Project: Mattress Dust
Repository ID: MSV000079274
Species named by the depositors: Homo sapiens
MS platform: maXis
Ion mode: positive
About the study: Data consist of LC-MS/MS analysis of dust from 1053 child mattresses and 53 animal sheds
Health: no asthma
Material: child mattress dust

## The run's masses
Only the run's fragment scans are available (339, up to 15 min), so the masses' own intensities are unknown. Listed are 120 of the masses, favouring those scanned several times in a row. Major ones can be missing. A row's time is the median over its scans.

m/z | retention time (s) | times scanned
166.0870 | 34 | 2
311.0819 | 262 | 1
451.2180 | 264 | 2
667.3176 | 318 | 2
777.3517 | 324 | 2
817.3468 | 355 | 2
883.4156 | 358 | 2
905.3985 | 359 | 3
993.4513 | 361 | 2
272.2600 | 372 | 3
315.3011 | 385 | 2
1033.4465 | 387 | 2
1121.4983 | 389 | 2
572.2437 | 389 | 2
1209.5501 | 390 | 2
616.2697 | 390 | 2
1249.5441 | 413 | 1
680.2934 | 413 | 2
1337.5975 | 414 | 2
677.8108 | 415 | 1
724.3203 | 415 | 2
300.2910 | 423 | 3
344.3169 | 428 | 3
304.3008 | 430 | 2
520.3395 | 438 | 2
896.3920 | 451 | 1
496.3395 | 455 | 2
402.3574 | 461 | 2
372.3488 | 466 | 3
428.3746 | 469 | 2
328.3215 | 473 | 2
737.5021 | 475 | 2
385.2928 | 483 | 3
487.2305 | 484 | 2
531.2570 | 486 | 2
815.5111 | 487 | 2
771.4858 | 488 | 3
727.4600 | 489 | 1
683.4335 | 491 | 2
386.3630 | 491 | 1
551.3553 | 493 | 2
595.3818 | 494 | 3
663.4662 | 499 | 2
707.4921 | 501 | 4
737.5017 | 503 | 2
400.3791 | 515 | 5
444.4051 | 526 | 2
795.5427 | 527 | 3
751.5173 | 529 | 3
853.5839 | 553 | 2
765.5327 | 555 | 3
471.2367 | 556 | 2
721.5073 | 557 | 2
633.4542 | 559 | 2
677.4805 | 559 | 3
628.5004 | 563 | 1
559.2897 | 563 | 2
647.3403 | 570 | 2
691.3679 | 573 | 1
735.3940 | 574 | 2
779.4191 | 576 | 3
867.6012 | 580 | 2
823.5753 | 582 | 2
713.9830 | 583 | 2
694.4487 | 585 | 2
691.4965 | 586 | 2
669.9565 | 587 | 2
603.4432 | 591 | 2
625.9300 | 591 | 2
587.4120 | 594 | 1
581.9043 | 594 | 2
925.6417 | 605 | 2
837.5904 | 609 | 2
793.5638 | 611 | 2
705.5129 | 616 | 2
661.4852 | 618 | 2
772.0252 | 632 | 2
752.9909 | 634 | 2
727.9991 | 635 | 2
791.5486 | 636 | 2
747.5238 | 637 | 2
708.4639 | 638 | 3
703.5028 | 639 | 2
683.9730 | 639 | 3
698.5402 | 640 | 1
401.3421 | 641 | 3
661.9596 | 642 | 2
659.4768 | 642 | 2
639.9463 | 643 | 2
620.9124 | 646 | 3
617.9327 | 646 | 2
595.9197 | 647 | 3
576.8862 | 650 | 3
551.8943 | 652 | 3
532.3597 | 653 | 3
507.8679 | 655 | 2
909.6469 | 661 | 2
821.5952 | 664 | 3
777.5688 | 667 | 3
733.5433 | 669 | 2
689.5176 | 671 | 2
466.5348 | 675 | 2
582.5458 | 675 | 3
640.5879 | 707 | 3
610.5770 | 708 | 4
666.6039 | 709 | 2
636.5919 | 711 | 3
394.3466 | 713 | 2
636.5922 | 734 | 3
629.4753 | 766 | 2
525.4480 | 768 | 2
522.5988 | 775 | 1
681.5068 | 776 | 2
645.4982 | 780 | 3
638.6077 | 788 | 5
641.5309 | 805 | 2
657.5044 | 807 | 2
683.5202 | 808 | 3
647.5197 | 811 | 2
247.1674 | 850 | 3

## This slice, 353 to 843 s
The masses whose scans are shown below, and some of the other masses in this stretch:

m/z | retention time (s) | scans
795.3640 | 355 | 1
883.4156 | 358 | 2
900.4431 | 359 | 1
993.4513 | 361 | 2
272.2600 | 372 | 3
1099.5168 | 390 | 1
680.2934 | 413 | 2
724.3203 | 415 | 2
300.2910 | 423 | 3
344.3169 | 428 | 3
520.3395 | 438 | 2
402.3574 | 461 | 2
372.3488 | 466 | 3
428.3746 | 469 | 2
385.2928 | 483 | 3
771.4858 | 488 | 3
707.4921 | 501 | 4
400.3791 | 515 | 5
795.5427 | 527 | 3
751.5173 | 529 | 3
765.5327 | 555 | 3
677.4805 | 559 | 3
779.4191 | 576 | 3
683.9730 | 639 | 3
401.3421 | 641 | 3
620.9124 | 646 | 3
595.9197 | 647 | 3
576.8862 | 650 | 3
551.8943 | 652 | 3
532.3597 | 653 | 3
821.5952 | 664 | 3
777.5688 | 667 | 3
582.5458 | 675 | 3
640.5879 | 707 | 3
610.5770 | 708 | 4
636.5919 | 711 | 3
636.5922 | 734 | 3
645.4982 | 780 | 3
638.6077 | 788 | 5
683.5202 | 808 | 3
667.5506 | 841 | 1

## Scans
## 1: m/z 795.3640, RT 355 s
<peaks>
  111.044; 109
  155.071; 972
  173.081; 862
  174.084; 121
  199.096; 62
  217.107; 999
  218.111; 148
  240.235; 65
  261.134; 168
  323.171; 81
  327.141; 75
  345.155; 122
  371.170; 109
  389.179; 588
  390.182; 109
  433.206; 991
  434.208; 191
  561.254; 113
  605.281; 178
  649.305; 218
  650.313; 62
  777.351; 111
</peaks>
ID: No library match. No confident formula. Losses from the precursor: H2O to 777.351, C6H10O4 to 649.305.

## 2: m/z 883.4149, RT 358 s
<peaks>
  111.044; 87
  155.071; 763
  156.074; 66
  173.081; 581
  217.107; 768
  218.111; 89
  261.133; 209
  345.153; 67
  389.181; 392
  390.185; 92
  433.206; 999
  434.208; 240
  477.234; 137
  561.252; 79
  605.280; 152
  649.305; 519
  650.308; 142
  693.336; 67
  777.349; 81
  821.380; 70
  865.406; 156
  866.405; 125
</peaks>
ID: Best ion formula, uncertain: C40H67O21+. Confidence 0.54.
Assigned peaks: 865.406: C40H65O20+; 821.380: C38H61O19+; 777.349: C36H57O18+; 693.336: C32H53O16+; 649.305: C30H49O15+; 605.280: C28H45O14+; 561.252: C26H41O13+; 477.234: C22H37O11+; 433.206: C20H33O10+; 389.181: C18H29O9+; 345.153: C16H25O8+; 261.133: C12H21O6+; 217.107: C10H17O5+; 173.081: C8H13O4+; 155.071: C8H11O3+; 111.044: C6H7O2+

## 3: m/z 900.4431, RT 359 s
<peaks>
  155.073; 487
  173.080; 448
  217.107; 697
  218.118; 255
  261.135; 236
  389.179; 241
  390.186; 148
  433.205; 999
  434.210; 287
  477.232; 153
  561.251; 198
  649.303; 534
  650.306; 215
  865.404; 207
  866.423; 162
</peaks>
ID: Best ion formula, uncertain: C40H70NO21+. Confidence 0.85.
Assigned peaks: 865.404: C40H65O20+; 649.303: C30H49O15+; 561.251: C26H41O13+; 389.179: C18H29O9+; 261.135: C12H21O6+; 218.118: C13H16NO2+; 217.107: C10H17O5+; 173.080: C8H13O4+

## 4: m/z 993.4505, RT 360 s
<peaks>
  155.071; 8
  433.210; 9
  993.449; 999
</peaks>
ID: Best ion formula, uncertain: C44H74NaO23+. Another ion of the same compound would help confirm this. Confidence 0.84.
Assigned peaks: 993.449: C44H74NaO23+ (precursor); 155.071: C8H11O3+

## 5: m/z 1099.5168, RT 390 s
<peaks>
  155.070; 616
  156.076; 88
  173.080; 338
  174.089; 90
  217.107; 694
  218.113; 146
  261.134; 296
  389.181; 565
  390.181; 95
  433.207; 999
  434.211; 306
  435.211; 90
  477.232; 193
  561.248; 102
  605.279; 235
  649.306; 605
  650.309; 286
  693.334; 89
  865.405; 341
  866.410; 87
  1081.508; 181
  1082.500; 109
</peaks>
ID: Best ion formula, uncertain: C50H83O26+. Confidence 0.51.
Assigned peaks: 1081.508: C50H81O25+; 693.334: C32H53O16+; 649.306: C30H49O15+; 605.279: C28H45O14+; 433.207: C20H33O10+; 389.181: C18H29O9+; 261.134: C12H21O6+; 217.107: C10H17O5+; 173.080: C8H13O4+; 155.070: C8H11O3+

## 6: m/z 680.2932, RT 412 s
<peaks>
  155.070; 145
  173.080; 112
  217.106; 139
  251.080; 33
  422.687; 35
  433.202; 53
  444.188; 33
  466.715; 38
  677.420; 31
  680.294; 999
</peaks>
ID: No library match. Ranked ion formulas (unconfirmed): C33H46NO14+, score 0.09.

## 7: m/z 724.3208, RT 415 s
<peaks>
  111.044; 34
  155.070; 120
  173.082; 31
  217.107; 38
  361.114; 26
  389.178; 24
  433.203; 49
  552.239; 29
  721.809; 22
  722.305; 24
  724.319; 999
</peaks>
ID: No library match. Ranked ion formulas (unconfirmed): C35H50NO15+, score 0.12.

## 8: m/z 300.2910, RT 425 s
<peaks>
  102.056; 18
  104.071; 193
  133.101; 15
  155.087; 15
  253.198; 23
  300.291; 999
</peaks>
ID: C18H38NO2+; most likely C18H37NO2 as [M+H]+. No structure assigned. Confidence 0.73.
Assigned peaks: 300.291: C18H38NO2+ (precursor); 133.101: C10H13+; 104.071: C4H10NO2+; 102.056: C4H8NO2+

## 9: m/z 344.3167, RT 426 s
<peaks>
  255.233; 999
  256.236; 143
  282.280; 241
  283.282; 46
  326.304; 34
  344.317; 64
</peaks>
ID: Best ion formula, uncertain: C20H42NO3+. Confidence 0.74.
Assigned peaks: 344.317: C20H42NO3+ (precursor); 282.280: C18H36NO+; 255.233: C16H31O2+

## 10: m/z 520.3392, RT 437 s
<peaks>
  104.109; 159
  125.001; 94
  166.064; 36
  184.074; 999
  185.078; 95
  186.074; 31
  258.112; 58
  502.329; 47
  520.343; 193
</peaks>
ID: C26H51NO7P+; most likely C26H50NO7P as [M+H]+. No structure assigned. Confidence 0.98. Likely class: Glycerophospholipids.
Assigned peaks: 520.343: C26H51NO7P+ (precursor); 502.329: C26H49NO6P+; 125.001: C2H6O4P+; 104.109: C5H14NO+

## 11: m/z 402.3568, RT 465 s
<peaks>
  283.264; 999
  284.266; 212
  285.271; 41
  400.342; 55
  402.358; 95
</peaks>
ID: [M]+ of C23H48NO4; probably 2-hexadecanoyloxyethyl-bis(2-hydroxyethyl)-methylazanium, CCCCCCCCCCCCCCCC(=O)OCC[N+](C)(CCO)CCO or a near isomer. Confidence 0.70.
Assigned peaks: 402.358: C23H48NO4+ (precursor); 283.264: C18H35O2+

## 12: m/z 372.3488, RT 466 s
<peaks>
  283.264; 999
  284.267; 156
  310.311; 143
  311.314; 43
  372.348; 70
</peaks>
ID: C22H46NO3+; most likely C22H45NO3 as [M+H]+. No structure assigned. Confidence 0.82.
Assigned peaks: 372.348: C22H46NO3+ (precursor); 310.311: C20H40NO+; 283.264: C18H35O2+
Possible structures for C22H46NO3 [M]+ (probability): 2-hexadecanoyloxyethyl-(2-hydroxyethyl)-dimethylazanium, CCCCCCCCCCCCCCCC(=O)OCC[N+](C)(C)CCO: 0.11; something else: 0.89

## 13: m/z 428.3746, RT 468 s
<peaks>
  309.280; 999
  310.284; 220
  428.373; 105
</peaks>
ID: Tentatively CCCCCCCCC=CCCCCCCCC(=O)OCC[N+](C)(CCO)CCO or a related isomer (C25H50NO4, [M]+). Confidence 0.59.
Assigned peaks: 428.373: C25H50NO4+ (precursor); 309.280: C20H37O2+

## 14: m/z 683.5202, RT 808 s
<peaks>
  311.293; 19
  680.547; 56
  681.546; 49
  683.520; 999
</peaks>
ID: Reads as inorganic or metal-containing ion. Confidence 0.80.

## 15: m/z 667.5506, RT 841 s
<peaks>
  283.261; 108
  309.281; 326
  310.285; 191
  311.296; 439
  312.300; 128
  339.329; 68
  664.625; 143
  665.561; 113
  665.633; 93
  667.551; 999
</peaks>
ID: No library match. Ranked ion formulas (unconfirmed): C40H75O7+, score 0.28.

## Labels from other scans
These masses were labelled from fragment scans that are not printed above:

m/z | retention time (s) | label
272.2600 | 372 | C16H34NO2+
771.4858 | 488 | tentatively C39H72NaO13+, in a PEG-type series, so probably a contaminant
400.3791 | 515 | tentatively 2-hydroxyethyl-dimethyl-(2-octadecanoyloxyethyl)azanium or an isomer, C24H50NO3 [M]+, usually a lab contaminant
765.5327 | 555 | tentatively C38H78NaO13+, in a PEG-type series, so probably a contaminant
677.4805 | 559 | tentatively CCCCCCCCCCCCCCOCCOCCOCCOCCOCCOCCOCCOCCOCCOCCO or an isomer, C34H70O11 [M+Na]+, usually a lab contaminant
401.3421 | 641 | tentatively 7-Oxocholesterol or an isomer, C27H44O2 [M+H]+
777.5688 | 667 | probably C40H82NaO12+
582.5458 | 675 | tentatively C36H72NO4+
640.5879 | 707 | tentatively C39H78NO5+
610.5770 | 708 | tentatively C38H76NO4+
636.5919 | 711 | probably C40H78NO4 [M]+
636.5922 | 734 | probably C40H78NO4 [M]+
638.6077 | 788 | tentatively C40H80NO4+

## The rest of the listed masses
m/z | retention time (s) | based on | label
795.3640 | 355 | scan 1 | unknown
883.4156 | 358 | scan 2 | tentatively C40H67O21+
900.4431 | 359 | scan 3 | tentatively C40H70NO21+
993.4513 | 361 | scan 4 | tentatively C44H74NaO23+
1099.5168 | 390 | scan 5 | tentatively C50H83O26+
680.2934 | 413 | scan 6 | unknown
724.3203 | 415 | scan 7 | unknown
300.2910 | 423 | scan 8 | probably C18H37NO2 [M+H]+
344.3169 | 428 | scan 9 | tentatively C20H42NO3+
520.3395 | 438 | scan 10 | probably C26H50NO7P [M+H]+
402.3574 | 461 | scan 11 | likely 2-hexadecanoyloxyethyl-bis(2-hydroxyethyl)-methylazanium or an isomer, C23H48NO4 [M]+, usually a lab contaminant
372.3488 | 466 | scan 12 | probably C22H45NO3 [M+H]+
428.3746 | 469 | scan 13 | tentatively CCCCCCCCC=CCCCCCCCC(=O)OCC[N+](C)(CCO)CCO or an isomer, C25H50NO4 [M]+, usually a lab contaminant
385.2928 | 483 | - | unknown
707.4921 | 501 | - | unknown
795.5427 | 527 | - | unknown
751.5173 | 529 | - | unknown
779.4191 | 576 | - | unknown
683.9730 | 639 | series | likely a PEG-type polymer or detergent, one of a series with steps of C2H4O
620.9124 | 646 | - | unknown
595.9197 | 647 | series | likely a PEG-type polymer or detergent, one of a series with steps of C2H4O
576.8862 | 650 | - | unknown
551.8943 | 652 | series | likely a PEG-type polymer or detergent, one of a series with steps of C2H4O
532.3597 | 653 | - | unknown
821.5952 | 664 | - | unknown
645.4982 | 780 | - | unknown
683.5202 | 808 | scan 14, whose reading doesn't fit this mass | unknown
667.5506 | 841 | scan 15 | unknown